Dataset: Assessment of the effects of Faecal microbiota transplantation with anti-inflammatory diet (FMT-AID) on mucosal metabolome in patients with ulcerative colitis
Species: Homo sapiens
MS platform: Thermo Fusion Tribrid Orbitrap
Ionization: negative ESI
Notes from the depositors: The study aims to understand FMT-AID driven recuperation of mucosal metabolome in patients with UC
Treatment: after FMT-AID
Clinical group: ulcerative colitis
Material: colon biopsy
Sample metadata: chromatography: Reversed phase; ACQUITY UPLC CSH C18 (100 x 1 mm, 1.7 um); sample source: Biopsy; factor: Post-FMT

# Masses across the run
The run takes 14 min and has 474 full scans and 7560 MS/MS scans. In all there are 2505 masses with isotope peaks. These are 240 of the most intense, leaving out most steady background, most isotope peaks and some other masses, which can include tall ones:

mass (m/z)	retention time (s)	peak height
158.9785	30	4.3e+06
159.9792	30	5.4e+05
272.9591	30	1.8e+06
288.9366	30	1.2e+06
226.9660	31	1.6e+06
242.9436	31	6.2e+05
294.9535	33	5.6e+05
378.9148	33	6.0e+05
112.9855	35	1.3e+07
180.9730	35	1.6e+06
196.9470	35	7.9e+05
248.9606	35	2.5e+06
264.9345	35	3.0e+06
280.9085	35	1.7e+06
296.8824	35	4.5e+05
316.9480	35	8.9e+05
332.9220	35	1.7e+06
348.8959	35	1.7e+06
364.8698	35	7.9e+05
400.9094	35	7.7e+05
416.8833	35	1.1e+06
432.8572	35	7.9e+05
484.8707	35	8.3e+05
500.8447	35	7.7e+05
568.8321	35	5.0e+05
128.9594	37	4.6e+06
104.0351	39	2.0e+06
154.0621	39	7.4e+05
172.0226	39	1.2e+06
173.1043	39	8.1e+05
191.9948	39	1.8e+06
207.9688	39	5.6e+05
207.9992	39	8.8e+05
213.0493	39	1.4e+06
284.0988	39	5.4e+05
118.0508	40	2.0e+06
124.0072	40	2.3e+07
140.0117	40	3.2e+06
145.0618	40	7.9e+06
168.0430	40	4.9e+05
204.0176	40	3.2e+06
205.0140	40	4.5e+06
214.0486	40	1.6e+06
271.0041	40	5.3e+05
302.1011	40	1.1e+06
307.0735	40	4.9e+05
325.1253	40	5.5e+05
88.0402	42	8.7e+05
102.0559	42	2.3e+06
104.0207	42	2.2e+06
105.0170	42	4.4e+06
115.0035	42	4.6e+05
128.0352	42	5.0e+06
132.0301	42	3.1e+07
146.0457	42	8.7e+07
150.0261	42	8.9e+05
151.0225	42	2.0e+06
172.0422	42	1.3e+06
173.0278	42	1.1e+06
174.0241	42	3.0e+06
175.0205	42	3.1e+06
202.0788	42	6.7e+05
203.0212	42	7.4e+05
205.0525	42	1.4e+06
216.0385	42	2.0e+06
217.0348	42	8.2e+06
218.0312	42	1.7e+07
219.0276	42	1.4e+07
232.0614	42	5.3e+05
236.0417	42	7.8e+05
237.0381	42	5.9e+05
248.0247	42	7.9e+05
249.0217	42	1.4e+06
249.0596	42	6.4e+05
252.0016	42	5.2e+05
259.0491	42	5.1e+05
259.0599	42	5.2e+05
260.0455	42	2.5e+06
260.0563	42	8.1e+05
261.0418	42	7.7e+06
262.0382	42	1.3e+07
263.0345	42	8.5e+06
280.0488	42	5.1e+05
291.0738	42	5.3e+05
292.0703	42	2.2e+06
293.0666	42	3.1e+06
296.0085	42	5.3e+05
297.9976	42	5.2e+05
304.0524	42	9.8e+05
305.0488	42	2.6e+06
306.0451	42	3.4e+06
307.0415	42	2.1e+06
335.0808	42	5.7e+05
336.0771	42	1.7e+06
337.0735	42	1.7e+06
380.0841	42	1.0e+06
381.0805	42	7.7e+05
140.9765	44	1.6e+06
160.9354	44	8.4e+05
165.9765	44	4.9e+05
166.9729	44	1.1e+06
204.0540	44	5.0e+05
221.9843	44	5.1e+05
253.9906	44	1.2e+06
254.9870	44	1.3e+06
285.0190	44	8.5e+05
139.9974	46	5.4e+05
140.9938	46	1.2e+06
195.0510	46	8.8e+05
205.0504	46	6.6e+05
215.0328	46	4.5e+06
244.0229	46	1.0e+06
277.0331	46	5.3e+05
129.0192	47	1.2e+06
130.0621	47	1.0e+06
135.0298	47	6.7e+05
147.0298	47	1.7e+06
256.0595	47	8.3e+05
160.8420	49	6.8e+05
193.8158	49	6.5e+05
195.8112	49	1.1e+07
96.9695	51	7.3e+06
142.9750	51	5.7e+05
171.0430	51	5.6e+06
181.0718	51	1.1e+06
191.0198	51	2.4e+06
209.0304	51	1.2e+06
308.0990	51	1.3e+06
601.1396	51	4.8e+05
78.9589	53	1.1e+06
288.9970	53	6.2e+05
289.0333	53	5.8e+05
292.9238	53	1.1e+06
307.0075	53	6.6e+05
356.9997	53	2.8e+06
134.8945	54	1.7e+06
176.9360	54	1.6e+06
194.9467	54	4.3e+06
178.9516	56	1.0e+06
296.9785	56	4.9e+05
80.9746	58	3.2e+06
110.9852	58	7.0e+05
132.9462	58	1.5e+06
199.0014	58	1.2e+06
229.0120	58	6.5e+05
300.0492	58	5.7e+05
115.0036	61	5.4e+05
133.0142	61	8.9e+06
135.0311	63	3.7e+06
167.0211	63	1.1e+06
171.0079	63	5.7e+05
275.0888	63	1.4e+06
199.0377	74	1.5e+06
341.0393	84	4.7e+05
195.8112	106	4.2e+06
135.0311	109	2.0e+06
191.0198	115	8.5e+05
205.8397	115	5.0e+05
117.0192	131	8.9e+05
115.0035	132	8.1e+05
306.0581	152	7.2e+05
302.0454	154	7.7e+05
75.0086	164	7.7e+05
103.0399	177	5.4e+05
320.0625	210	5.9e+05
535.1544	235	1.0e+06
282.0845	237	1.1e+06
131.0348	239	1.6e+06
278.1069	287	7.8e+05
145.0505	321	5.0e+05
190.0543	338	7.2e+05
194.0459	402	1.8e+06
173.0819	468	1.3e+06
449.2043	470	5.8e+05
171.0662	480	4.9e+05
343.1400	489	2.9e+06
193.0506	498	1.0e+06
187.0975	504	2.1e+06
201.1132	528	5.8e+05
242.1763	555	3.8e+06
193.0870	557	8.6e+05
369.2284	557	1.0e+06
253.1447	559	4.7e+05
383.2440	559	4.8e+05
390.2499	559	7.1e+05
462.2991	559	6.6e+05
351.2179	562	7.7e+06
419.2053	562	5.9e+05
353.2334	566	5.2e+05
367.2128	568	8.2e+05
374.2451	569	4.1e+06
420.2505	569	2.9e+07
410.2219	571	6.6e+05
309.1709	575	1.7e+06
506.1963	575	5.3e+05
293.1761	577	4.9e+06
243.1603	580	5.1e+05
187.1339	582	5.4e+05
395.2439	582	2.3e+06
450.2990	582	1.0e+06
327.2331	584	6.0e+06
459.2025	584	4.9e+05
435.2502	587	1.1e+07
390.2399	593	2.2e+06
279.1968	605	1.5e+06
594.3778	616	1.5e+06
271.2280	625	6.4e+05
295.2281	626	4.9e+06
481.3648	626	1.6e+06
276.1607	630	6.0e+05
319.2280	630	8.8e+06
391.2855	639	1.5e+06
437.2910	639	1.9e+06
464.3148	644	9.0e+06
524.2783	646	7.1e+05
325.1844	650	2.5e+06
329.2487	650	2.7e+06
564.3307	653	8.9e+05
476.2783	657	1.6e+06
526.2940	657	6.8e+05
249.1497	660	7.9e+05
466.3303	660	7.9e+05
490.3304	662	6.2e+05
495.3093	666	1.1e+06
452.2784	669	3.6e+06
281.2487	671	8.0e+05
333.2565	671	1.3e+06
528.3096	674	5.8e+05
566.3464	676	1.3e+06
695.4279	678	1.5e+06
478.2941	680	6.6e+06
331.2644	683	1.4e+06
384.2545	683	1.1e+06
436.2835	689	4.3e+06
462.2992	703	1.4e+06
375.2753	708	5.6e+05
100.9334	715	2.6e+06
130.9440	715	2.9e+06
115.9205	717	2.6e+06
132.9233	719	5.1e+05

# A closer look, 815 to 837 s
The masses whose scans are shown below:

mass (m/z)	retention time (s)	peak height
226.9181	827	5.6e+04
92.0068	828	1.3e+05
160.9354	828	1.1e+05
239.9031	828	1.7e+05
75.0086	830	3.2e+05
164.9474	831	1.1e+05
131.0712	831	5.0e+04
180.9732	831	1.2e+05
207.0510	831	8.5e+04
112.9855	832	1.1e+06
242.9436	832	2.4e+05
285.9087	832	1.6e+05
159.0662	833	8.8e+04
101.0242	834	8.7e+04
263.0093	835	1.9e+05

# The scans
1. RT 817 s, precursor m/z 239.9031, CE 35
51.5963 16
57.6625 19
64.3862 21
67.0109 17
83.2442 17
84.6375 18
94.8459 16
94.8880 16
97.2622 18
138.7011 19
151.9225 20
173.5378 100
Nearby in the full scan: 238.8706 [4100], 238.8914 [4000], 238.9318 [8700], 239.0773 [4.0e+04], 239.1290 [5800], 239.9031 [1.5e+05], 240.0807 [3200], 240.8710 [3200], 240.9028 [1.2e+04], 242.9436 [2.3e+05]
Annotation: Reads as inorganic or metal-containing ion. This scan alone may not settle the call. (p = 0.78)

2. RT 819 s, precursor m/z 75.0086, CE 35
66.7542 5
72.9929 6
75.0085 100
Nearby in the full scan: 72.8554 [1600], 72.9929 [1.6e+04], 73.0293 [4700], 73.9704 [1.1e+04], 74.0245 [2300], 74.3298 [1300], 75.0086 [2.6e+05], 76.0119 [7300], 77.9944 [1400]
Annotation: Ion formula C2H3O3-; adduct and structure open. This scan alone may not settle the call.

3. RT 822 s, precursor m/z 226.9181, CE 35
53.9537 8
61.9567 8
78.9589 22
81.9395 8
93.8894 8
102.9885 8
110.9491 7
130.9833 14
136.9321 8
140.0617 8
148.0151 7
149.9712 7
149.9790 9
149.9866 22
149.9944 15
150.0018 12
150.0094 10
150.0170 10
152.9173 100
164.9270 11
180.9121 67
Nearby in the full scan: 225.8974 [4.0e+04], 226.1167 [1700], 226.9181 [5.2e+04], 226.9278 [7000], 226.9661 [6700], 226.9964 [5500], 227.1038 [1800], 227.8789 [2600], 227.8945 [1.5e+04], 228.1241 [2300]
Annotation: Reads as inorganic or metal-containing ion. (p = 0.80)

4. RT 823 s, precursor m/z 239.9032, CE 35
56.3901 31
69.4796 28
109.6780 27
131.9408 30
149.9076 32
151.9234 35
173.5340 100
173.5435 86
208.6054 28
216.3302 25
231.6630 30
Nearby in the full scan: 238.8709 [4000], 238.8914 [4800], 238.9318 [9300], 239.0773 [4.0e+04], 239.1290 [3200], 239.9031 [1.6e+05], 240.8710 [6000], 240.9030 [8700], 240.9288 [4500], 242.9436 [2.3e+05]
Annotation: Reads as inorganic or metal-containing ion. This scan alone may not settle the call. (p = 0.78)

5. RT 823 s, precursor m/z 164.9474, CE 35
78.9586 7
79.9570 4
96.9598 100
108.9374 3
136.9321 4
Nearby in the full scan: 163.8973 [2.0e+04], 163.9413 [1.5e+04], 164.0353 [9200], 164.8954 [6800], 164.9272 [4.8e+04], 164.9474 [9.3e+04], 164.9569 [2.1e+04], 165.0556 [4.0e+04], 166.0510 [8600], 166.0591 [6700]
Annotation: Reads as inorganic or metal-containing ion. (p = 0.80) The spectrum may be mixed.

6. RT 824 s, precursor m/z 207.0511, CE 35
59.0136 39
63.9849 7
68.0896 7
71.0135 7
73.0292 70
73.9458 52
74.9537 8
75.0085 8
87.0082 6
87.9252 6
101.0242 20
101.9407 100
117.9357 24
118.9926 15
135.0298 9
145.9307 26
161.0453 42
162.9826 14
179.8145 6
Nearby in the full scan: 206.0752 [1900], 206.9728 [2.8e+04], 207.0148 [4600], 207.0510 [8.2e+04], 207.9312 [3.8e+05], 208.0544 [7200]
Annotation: Mass differences fit CH2O2 to 161.0453. Ion formula C7H11O7-; adduct and structure open. Much of the strong signal is not assigned to this ion.

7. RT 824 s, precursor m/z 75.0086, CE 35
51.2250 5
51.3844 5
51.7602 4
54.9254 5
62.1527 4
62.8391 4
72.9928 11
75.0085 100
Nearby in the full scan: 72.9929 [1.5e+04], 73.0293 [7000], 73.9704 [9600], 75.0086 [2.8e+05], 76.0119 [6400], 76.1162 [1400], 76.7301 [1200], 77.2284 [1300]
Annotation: Ion formula C2H3O3-; adduct and structure open. This scan alone may not settle the call.

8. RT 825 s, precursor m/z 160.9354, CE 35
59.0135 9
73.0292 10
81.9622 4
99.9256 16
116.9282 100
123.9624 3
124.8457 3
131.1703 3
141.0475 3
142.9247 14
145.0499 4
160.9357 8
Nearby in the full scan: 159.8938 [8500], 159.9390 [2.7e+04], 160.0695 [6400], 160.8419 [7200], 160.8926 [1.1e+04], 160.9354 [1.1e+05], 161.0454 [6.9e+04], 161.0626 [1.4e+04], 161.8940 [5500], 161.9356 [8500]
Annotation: Reads as inorganic or metal-containing ion. (p = 0.80) The spectrum may be mixed.

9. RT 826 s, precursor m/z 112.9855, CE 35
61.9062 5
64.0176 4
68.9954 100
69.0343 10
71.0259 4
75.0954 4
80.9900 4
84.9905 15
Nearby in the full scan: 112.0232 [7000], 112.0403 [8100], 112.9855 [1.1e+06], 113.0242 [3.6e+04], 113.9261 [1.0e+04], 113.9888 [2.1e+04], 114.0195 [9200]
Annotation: Mass differences fit CO to 84.9905, CO2 to 68.9954. [M-H]- of C2HF3O2, probably Trifluoroacetic acid, O=C(O)C(F)(F)F. (p = 0.80). Likely class: Carboxylic acids and derivatives.
Chance of each structure for C2HF3O2 [M-H]-:
  Trifluoroacetic acid, O=C(O)C(F)(F)F (0.80)
  other (0.20)

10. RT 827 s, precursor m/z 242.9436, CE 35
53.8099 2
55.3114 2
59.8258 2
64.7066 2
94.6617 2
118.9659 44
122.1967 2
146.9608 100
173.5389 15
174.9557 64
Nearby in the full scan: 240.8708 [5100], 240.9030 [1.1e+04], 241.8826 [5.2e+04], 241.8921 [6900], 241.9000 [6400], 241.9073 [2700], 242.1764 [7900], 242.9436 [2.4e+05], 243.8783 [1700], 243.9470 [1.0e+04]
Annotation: Reads as inorganic or metal-containing ion. This scan alone may not settle the call. (p = 0.78)

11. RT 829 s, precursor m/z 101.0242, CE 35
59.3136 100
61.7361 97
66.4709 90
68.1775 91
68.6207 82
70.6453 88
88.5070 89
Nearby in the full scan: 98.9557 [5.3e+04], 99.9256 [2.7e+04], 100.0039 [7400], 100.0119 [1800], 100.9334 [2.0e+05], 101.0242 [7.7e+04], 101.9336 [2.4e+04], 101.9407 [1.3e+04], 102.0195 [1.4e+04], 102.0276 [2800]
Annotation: Ion formula C4H5O3-; adduct and structure open. This scan alone may not settle the call. Much of the strong signal is not assigned to this ion. The spectrum may be mixed.

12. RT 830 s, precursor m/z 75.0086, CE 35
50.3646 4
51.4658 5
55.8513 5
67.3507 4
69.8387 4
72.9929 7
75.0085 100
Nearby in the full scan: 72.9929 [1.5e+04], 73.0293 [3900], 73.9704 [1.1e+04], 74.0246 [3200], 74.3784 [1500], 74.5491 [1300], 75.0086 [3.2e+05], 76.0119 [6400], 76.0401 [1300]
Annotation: Ion formula C2H3O3-; adduct and structure open. This scan alone may not settle the call.

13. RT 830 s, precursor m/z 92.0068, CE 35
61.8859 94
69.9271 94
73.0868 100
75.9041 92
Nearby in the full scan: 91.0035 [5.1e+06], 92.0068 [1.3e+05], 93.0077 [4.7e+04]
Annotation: Reads as inorganic or metal-containing ion. (p = 0.65)

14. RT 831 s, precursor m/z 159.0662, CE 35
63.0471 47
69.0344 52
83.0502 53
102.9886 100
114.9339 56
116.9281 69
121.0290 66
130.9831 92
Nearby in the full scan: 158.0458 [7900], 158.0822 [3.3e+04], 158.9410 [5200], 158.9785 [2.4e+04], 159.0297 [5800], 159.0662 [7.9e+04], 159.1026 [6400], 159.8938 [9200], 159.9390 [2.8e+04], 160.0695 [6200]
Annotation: Ion formula C7H11O4-; adduct and structure open. This scan alone may not settle the call. Much of the strong signal is not assigned to this ion.

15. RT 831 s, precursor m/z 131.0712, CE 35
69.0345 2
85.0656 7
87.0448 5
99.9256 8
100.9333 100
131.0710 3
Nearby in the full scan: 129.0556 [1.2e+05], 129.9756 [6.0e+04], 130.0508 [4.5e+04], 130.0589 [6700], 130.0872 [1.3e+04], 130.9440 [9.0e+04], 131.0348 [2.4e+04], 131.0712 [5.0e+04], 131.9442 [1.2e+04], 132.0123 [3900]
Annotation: Reads as inorganic or metal-containing ion. (p = 0.80) The spectrum may be mixed.

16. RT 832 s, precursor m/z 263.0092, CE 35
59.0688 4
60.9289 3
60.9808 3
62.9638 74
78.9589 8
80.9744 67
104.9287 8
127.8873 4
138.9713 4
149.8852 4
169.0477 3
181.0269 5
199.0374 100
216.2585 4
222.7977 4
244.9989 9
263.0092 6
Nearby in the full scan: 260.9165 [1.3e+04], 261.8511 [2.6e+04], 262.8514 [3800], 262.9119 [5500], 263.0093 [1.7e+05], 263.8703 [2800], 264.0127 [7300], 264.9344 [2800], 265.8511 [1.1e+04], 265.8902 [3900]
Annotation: Best ion formula, uncertain: C5H13O8P2-. (p = 0.89)

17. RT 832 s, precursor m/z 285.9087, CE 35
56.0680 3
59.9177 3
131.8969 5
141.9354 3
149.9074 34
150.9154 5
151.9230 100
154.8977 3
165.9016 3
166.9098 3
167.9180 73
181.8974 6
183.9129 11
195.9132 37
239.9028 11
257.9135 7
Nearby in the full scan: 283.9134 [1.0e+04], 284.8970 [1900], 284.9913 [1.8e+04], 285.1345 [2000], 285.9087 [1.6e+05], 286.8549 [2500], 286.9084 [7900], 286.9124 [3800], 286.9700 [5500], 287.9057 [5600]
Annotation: Reads as inorganic or metal-containing ion. (p = 0.80)

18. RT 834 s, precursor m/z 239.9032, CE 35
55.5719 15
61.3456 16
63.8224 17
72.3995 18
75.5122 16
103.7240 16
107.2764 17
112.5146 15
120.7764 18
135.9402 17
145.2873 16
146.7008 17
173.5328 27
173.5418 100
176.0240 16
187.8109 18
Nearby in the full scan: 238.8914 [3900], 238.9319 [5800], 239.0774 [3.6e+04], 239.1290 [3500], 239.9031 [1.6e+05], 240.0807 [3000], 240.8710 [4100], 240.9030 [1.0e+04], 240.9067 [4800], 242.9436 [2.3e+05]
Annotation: Reads as iron adduct ion (FeC3H4O7S-). This scan alone may not settle the call. (p = 0.70)

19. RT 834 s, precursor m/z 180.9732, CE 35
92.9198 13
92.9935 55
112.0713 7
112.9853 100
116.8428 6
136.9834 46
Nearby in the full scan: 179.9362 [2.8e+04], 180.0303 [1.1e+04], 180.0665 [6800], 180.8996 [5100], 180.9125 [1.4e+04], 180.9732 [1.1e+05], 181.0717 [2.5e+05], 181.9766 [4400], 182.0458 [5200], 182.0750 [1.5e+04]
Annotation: Mass differences fit CO2 to 136.9834. Best ion formula, uncertain: C3HF3NaO4-. This ion alone may not settle the call. (p = 0.81) The spectrum may be mixed.

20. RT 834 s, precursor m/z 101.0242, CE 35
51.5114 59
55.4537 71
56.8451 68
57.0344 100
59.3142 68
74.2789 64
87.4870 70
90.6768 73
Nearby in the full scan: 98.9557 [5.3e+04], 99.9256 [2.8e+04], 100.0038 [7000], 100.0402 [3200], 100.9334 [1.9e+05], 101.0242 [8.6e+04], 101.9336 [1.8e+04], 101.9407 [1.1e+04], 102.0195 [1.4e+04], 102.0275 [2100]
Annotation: Mass differences fit CO2 to 57.0344. Ion formula C4H5O3-; adduct and structure open. This scan alone may not settle the call. Much of the strong signal is not assigned to this ion. The spectrum may be mixed.

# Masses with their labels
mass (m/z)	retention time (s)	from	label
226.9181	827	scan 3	probably an inorganic or metal-containing ion
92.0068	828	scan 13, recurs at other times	probably an inorganic or metal-containing ion (perhaps background, or a peak's tail)
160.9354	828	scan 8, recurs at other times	probably an inorganic or metal-containing ion (perhaps background, or a peak's tail)
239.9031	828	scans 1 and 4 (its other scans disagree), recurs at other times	probably an inorganic or metal-containing ion (perhaps background, or a peak's tail)
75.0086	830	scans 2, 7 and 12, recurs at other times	probably C2H3O3- (perhaps background, or a peak's tail)
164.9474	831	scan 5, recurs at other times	probably an inorganic or metal-containing ion (perhaps background, or a peak's tail)
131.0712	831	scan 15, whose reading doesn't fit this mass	unassigned
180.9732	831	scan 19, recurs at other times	tentatively C3HF3NaO4- (the spectrum may be mixed) (perhaps background, or a peak's tail)
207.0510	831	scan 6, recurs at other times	probably C7H11O7- (the spectrum may be mixed) (perhaps background, or a peak's tail)
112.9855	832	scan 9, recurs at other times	likely Trifluoroacetic acid, C2HF3O2 [M-H]-, usually a lab contaminant (perhaps background, or a peak's tail)
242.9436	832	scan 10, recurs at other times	probably an inorganic or metal-containing ion (perhaps background, or a peak's tail)
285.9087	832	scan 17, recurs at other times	probably an inorganic or metal-containing ion (perhaps background, or a peak's tail)
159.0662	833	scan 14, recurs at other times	probably C7H11O4- (the spectrum may be mixed) (perhaps background, or a peak's tail)
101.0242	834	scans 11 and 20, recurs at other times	probably C4H5O3- (the spectrum may be mixed) (perhaps background, or a peak's tail)
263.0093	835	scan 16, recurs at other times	tentatively C5H13O8P2- (perhaps background, or a peak's tail)